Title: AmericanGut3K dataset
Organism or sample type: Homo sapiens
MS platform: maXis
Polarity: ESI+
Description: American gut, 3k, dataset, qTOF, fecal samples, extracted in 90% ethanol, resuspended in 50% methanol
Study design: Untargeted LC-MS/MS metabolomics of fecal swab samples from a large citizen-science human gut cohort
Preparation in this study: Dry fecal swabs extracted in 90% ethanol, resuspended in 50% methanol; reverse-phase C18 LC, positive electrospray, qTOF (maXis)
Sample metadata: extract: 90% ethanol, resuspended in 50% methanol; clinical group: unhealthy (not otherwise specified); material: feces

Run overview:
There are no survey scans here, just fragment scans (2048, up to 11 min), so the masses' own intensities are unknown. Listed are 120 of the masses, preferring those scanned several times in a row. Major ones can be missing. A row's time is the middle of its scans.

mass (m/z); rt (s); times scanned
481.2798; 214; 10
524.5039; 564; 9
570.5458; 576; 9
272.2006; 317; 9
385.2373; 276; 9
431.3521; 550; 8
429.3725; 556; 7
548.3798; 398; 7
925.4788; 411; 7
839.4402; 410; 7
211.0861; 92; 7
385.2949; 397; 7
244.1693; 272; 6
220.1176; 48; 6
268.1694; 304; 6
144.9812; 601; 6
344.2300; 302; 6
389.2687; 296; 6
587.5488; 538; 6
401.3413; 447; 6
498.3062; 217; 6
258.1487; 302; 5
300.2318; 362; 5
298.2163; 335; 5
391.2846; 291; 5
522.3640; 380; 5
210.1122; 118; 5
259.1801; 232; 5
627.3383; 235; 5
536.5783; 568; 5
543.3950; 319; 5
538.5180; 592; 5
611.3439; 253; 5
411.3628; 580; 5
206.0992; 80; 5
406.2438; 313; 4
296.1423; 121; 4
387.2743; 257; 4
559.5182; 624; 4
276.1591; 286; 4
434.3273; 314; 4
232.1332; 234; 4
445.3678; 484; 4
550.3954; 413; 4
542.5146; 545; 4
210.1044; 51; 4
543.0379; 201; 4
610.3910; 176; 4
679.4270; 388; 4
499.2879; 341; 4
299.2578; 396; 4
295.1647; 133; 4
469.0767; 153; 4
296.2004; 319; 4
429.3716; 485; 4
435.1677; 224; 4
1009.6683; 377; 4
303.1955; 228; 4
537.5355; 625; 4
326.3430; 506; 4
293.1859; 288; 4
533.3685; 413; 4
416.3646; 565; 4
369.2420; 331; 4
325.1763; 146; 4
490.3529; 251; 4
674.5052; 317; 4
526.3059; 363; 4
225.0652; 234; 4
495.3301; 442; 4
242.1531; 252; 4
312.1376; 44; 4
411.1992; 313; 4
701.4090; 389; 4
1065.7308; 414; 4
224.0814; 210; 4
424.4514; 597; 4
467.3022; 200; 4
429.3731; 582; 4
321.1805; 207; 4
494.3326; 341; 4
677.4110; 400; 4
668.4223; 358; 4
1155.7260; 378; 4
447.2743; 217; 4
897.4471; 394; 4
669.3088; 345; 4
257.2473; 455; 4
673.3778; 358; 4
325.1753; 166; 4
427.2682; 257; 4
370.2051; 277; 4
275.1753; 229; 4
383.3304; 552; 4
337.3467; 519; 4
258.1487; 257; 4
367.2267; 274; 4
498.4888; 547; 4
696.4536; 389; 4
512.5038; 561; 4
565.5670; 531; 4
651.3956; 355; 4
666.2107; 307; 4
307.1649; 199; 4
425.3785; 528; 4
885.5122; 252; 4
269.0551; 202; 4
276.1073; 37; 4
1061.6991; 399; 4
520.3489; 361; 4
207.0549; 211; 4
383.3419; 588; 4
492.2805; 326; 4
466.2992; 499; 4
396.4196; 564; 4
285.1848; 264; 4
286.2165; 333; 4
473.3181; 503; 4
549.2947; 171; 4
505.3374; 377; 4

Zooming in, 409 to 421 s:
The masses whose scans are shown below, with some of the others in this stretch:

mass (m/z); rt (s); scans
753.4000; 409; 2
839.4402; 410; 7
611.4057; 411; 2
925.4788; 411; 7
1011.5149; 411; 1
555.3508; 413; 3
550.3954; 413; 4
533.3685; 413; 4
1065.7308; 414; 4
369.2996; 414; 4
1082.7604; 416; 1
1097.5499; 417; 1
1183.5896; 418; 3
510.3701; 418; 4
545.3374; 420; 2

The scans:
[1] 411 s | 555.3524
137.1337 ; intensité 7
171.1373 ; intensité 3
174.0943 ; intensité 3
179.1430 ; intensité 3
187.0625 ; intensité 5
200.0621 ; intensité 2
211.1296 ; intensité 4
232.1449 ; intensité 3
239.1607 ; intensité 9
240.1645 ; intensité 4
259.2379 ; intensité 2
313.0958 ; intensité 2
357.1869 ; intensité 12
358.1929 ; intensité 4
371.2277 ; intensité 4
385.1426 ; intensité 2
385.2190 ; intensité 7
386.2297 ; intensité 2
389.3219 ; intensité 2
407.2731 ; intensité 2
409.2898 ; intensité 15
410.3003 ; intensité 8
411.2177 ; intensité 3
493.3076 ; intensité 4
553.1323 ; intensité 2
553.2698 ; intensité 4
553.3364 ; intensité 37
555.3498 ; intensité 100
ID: Best ion formula, uncertain: C28H52NaO9+. This scan alone may not settle the call.

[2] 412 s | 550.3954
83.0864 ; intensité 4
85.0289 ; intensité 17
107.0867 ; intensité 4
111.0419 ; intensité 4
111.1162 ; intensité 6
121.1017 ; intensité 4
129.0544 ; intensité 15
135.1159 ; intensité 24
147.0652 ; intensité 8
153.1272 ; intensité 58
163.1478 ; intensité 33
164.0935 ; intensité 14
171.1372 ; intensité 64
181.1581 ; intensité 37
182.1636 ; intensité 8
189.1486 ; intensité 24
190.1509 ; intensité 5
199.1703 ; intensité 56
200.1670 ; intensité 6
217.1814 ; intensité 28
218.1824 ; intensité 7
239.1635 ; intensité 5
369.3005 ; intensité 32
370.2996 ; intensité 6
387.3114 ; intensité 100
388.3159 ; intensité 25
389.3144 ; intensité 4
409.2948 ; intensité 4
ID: The ion is C28H56NO9+. Class: Fatty Acyls.

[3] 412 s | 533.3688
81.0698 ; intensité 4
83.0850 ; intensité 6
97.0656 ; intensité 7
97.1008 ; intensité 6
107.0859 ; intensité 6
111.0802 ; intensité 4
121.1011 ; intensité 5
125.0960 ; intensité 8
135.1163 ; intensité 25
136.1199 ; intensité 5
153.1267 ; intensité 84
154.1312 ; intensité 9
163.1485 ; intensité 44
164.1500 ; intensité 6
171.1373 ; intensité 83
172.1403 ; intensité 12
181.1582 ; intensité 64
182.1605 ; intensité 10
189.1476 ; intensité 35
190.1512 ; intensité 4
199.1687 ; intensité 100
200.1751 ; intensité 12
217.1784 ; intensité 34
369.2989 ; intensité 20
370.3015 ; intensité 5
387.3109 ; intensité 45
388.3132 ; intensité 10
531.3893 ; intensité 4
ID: Mass differences fit C6H10O4 to 387.3109. [M+H]+ of C28H52O9; a weak lead is CCCCCCCCCC(CC(=O)OC(CCCCCCC)CC(=O)O)OC1OC(C)C(O)C(O)C1O or something close to it. Class: Fatty Acyls.
Possible structures for C28H52O9 [M+H]+ (probability): CCCCCCCCCC(CC(=O)OC(CCCCCCC)CC(=O)O)OC1OC(C)C(O)C(O)C1O 26%; CCCCCCCCCC(CC(=O)O)OC(=O)CC(CCCCCCC)OC1OC(C)C(O)C(O)C1O 18%; something else 56%

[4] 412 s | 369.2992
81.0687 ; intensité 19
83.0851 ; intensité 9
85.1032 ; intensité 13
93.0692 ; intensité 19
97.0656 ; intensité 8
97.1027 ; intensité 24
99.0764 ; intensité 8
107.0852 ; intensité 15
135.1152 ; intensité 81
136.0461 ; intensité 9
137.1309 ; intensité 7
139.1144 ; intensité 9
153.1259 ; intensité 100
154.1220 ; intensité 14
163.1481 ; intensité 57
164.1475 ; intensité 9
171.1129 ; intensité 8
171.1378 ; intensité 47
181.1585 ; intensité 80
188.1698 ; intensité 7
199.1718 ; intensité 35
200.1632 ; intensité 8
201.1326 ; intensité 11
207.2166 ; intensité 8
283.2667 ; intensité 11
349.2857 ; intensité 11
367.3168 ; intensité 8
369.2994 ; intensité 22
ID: The ion is C22H41O4+. This scan alone may not settle the call. Much of the strong signal is not assigned to this ion.

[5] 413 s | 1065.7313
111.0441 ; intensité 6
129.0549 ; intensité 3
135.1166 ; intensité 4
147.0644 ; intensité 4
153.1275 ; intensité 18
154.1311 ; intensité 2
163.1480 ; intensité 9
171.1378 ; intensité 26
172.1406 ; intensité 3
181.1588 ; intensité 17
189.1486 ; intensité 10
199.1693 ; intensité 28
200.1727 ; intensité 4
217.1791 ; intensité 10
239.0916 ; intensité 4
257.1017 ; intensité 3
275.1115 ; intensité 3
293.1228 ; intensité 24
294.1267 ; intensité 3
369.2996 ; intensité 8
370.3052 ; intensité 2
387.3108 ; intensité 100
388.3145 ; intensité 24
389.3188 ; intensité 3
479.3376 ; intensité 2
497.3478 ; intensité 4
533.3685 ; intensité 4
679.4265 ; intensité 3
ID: Appears at about the same time as scan 3, and together they fit one molecule, C28H52O9, as [M+H]+ there and [2M+H]+ here. So this ion is probably C56H105O18+.

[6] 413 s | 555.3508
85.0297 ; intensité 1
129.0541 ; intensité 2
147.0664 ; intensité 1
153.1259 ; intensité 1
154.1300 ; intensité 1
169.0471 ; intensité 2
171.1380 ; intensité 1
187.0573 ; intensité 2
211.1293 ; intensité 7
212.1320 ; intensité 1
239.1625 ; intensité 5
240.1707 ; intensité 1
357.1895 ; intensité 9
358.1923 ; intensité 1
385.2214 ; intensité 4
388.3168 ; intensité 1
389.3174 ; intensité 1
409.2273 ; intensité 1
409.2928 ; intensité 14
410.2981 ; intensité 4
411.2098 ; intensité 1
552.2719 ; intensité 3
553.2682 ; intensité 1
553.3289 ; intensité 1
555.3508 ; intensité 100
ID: Elutes with scan 3, and together they fit one molecule, C28H52O9, as [M+H]+ there and [M+Na]+ here. From this scan alone: Mass differences fit C6H10O4 to 409.2928. [M+Na]+ of C28H52O9; a weak lead is CCCCCCCCCC(CC(=O)O)OC(=O)CC(CCCCCCC)OC1OC(C)C(O)C(O)C1O or something close to it. Class: Fatty Acyls.
Possible structures for C28H52O9 [M+Na]+ (probability): CCCCCCCCCC(CC(=O)O)OC(=O)CC(CCCCCCC)OC1OC(C)C(O)C(O)C1O 40%; CCCCCCCCCC(CC(=O)OC(CCCCCCC)CC(=O)O)OC1OC(C)C(O)C(O)C1O 15%; something else 45%

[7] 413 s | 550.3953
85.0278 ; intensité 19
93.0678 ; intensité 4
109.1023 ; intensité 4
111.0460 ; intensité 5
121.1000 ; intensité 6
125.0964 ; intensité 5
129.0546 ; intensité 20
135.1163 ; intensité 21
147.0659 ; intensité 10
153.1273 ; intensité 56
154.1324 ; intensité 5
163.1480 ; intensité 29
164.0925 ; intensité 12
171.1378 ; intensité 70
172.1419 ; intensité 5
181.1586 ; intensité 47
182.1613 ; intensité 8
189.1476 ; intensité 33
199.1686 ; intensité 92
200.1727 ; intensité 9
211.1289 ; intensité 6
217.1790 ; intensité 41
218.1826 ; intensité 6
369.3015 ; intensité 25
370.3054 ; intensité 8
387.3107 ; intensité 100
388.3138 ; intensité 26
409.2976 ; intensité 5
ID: Appears at about the same time as scan 3, and together they fit one molecule, C28H52O9, as [M+H]+ there and [M+NH4]+ here. The ion is then C28H56NO9+.

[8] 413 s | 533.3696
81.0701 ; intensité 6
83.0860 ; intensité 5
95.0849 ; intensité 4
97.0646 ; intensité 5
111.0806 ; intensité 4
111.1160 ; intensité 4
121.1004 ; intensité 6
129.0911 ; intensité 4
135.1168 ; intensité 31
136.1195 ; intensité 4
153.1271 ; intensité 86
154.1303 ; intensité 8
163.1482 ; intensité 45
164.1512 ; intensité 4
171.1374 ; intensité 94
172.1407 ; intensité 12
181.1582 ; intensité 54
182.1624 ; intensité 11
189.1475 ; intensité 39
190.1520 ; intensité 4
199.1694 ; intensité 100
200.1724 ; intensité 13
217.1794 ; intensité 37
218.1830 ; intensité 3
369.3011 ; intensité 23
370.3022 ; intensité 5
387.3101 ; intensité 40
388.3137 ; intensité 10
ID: Mass differences fit C6H10O4 to 387.3101. [M+H]+ of C28H52O9; a weak lead is CCCCCCCCCC(CC(=O)OC(CCCCCCC)CC(=O)O)OC1OC(C)C(O)C(O)C1O or something close to it. Class: Fatty Acyls.
Possible structures for C28H52O9 [M+H]+ (probability): CCCCCCCCCC(CC(=O)OC(CCCCCCC)CC(=O)O)OC1OC(C)C(O)C(O)C1O 26%; CCCCCCCCCC(CC(=O)O)OC(=O)CC(CCCCCCC)OC1OC(C)C(O)C(O)C1O 18%; something else 56%

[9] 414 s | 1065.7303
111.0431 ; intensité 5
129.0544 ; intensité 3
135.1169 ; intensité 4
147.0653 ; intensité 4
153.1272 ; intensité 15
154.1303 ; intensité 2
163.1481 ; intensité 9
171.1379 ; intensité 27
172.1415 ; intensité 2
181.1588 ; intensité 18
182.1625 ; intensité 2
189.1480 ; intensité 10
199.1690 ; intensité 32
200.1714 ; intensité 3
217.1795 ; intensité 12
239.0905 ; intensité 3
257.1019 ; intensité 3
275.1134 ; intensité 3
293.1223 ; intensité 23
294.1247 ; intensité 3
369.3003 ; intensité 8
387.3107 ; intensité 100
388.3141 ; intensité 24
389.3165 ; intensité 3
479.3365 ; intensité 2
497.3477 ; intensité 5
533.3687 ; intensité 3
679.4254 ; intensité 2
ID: Appears at about the same time as scan 3, and together they fit one molecule, C28H52O9, as [M+H]+ there and [2M+H]+ here. [2M+H]+ of C28H52O9; a weak lead is CCCCCCCCCC(CC(=O)OC(CCCCCCC)CC(=O)O)OC1OC(C)C(O)C(O)C1O or something close to it. Another ion of the same compound would help confirm this.

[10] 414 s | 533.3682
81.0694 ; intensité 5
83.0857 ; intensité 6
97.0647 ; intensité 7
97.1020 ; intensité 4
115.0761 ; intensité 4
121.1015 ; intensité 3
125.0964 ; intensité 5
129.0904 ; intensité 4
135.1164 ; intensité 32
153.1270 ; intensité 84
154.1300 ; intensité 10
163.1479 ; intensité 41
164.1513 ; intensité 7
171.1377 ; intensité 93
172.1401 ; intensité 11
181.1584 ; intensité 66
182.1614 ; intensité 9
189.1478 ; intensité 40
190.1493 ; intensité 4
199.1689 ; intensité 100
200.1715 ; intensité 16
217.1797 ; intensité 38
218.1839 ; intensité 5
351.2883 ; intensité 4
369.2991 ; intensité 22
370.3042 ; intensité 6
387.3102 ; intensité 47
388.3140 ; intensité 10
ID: Mass differences fit C6H10O4 to 387.3102. [M+H]+ of C28H52O9; a weak lead is CCCCCCCCCC(CC(=O)OC(CCCCCCC)CC(=O)O)OC1OC(C)C(O)C(O)C1O or something close to it. Class: Fatty Acyls.
Possible structures for C28H52O9 [M+H]+ (probability): CCCCCCCCCC(CC(=O)OC(CCCCCCC)CC(=O)O)OC1OC(C)C(O)C(O)C1O 26%; CCCCCCCCCC(CC(=O)O)OC(=O)CC(CCCCCCC)OC1OC(C)C(O)C(O)C1O 18%; something else 56%

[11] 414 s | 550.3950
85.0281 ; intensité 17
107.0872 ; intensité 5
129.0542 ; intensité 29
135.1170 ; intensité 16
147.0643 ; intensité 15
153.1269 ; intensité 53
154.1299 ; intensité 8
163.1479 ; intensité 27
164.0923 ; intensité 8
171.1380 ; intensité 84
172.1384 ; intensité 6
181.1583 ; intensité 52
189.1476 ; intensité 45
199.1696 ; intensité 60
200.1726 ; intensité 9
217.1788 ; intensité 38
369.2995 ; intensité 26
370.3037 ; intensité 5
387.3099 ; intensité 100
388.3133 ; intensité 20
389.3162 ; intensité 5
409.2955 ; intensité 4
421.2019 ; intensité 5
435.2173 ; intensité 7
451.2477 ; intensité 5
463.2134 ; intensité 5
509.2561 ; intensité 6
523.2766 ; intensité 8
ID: Elutes with scan 3, and the two masses fit one molecule, C28H52O9, as [M+H]+ there and [M+NH4]+ here. Without that clue: [M+NH4]+ of C28H52O9; a weak lead is CCCCCCCCCCCC(CC(=O)OC(CCCCC)CC(=O)O)OC1OC(C)C(O)C(O)C1O or something close to it. Class: Fatty Acyls.

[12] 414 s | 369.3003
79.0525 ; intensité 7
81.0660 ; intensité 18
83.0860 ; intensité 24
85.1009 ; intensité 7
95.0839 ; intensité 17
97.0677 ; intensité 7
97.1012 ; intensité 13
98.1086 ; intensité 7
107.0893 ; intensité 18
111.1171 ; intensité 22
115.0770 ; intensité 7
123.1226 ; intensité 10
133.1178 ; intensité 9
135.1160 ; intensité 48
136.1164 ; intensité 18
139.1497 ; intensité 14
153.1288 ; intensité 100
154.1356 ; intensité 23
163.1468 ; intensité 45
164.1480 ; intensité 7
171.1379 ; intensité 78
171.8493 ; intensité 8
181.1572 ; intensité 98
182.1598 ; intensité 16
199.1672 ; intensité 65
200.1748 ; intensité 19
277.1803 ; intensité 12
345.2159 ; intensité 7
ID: The ion is C22H41O4+. This scan alone may not settle the call.

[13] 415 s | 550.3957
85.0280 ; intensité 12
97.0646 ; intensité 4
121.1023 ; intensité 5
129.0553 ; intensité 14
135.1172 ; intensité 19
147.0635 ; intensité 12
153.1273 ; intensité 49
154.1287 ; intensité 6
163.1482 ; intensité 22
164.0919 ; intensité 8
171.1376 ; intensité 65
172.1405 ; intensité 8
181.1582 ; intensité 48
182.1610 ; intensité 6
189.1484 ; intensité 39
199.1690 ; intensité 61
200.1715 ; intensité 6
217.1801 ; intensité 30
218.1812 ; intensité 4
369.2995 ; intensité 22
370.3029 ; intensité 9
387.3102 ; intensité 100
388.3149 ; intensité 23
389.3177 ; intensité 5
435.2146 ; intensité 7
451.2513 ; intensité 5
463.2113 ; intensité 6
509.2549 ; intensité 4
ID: Appears at about the same time as scan 3, and together they fit one molecule, C28H52O9, as [M+H]+ there and [M+NH4]+ here. Without that clue: [M+NH4]+ of C28H52O9; a weak lead is CCCCCCCCCCCC(CC(=O)OC(CCCCC)CC(=O)O)OC1OC(C)C(O)C(O)C1O or something close to it. Class: Fatty Acyls.

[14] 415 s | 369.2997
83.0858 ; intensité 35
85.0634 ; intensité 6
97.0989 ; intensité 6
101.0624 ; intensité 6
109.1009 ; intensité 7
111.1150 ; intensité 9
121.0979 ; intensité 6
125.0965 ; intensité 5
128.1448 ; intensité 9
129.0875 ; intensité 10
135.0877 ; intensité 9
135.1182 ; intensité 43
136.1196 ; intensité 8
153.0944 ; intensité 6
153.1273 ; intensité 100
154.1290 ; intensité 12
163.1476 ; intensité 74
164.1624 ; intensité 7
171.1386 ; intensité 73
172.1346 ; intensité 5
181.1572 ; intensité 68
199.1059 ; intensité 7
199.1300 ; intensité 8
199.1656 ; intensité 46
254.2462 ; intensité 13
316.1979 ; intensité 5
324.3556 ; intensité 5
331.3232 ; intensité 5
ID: Probably FA 12:1 ester of 3-hydroxydecanoic acid, C22H40O4, as [M+H]+.

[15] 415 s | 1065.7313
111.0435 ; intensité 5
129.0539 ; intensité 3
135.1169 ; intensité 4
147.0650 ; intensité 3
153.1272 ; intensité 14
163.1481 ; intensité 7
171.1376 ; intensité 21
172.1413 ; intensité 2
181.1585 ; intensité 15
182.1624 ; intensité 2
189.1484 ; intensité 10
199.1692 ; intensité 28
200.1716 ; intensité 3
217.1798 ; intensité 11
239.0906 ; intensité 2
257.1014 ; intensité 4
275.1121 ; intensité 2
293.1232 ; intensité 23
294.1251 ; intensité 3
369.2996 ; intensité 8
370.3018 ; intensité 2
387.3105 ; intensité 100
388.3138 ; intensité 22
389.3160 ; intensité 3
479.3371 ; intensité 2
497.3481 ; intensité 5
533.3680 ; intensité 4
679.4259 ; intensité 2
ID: Appears at about the same time as scan 3, and together they fit one molecule, C28H52O9, as [M+H]+ there and [2M+H]+ here. So this ion is probably C56H105O18+.

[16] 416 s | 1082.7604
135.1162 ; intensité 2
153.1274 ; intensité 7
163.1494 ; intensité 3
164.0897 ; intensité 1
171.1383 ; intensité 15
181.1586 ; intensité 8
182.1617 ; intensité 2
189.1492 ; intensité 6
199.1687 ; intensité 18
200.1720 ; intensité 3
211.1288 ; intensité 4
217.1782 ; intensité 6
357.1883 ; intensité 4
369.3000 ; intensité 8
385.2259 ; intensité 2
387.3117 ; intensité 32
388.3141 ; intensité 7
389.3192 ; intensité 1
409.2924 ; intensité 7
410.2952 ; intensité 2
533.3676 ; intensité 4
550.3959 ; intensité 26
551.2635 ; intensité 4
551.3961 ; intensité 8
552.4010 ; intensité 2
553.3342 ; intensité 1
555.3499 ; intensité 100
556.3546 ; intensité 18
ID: Elutes with scan 3, and together they fit one molecule, C28H52O9, as [M+H]+ there and [2M+NH4]+ here. The ion is then C56H108NO18+.

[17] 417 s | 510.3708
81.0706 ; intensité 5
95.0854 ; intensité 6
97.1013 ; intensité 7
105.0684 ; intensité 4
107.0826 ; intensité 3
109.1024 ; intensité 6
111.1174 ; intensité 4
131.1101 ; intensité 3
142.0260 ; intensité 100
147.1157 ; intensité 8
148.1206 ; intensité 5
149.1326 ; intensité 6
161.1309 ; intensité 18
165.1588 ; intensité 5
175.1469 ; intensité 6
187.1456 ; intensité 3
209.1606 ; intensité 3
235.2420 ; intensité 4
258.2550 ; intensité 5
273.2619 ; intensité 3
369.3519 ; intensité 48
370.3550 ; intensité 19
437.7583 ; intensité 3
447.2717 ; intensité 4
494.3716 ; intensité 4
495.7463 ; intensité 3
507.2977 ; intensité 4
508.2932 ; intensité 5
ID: Mass differences fit C2H8NO4P to 369.3519. [M+H]+ of C29H52NO4P; a weak lead is CC(C)CCCC(C)C1CCC2C3CC=C4CC(OP(=O)(O)OCCN)CCC4(C)C3CCC12C or something close to it. This scan alone may not settle the call.
Possible structures (probability): CC(C)CCCC(C)C1CCC2C3CC=C4CC(OP(=O)(O)OCCN)CCC4(C)C3CCC12C as [M+H]+ 36%; CC(C)CCCC(C)C1CCC2C3CC=C4CC(OP5(=O)OCCO5)CCC4(C)C3CCC12C as [M+NH4]+ 3%; something else 61%

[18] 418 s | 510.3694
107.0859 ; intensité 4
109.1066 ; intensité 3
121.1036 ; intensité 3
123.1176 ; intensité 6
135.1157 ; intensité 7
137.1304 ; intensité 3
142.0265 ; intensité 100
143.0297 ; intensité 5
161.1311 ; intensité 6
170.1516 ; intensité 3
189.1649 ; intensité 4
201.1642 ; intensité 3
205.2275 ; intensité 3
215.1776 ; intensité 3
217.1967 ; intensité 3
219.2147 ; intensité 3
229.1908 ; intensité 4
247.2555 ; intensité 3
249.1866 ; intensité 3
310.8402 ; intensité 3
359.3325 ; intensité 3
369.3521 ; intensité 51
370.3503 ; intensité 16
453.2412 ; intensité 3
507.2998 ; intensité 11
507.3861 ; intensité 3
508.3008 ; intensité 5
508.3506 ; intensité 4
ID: [M+H]+ of C29H52NO4P; a weak lead is CC(C)CCCC(C)C1CCC2C3CC=C4CC(OP(=O)(O)OCCN)CCC4(C)C3CCC12C or something close to it. This scan alone may not settle the call.
Possible structures (probability): CC(C)CCCC(C)C1CCC2C3CC=C4CC(OP(=O)(O)OCCN)CCC4(C)C3CCC12C as [M+H]+ 36%; CC(C)CCCC(C)C1CCC2C3CC=C4CC(OP5(=O)OCCO5)CCC4(C)C3CCC12C as [M+NH4]+ 3%; something else 61%

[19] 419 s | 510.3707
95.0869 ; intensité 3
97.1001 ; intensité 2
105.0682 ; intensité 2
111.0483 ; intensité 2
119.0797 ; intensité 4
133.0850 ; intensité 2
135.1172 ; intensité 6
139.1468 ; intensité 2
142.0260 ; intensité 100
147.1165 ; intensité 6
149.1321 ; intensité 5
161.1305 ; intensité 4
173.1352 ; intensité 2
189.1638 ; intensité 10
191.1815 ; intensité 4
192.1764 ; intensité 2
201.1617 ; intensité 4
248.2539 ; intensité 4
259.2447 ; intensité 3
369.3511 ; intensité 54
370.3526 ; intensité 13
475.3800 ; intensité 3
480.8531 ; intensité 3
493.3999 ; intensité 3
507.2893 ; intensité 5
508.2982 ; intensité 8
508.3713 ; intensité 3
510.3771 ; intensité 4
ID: Mass differences fit C2H8NO4P to 369.3511. [M+H]+ of C29H52NO4P; a weak lead is CC(C)CCCC(C)C1CCC2C3CC=C4CC(OP(=O)(O)OCCN)CCC4(C)C3CCC12C or something close to it. Class: Steroids and steroid derivatives. This scan alone may not settle the call.
Possible structures for C29H52NO4P [M+H]+ (probability): CC(C)CCCC(C)C1CCC2C3CC=C4CC(OP(=O)(O)OCCN)CCC4(C)C3CCC12C 15%; something else 85%

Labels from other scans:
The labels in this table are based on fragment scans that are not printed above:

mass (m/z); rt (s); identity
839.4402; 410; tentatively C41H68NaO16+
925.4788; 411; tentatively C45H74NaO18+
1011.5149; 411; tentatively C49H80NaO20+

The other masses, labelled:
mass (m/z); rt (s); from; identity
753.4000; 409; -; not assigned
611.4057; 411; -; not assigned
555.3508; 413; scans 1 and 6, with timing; tentatively CCCCCCCCCC(CC(=O)O)OC(=O)CC(CCCCCCC)OC1OC(C)C(O)C(O)C1O or an isomer, C28H52O9 [M+Na]+, though it may just be [M+Na]+ of the molecule that gives 533.3685 (C28H52O9)
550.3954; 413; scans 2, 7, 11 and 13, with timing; tentatively CCCCCCCCCCCC(CC(=O)OC(CCCCC)CC(=O)O)OC1OC(C)C(O)C(O)C1O or an isomer, C28H52O9 [M+NH4]+, though it may just be [M+NH4]+ of the molecule that gives 533.3685 (C28H52O9)
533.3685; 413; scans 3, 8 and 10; tentatively CCCCCCCCCC(CC(=O)OC(CCCCCCC)CC(=O)O)OC1OC(C)C(O)C(O)C1O or an isomer, C28H52O9 [M+H]+
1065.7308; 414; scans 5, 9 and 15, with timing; probably [2M+H]+ of the molecule that gives 533.3685 (C28H52O9)
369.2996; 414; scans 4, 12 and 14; likely FA 12:1 ester of 3-hydroxydecanoic acid, C22H40O4 [M+H]+
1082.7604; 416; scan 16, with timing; probably [2M+NH4]+ of the molecule that gives 533.3685 (C28H52O9)
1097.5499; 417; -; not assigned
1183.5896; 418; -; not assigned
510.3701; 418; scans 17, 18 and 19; tentatively CC(C)CCCC(C)C1CCC2C3CC=C4CC(OP(=O)(O)OCCN)CCC4(C)C3CCC12C or an isomer, C29H52NO4P [M+H]+
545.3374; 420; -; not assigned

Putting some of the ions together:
- At 413 s, 3 masses probably come from one molecule, tentatively CCCCCCCCCC(CC(=O)OC(CCCCCCC)CC(=O)O)OC1OC(C)C(O)C(O)C1O or an isomer (C28H52O9): 533.3685 [M+H]+, 1065.7308 [2M+H]+ and 1082.7604 [2M+NH4]+.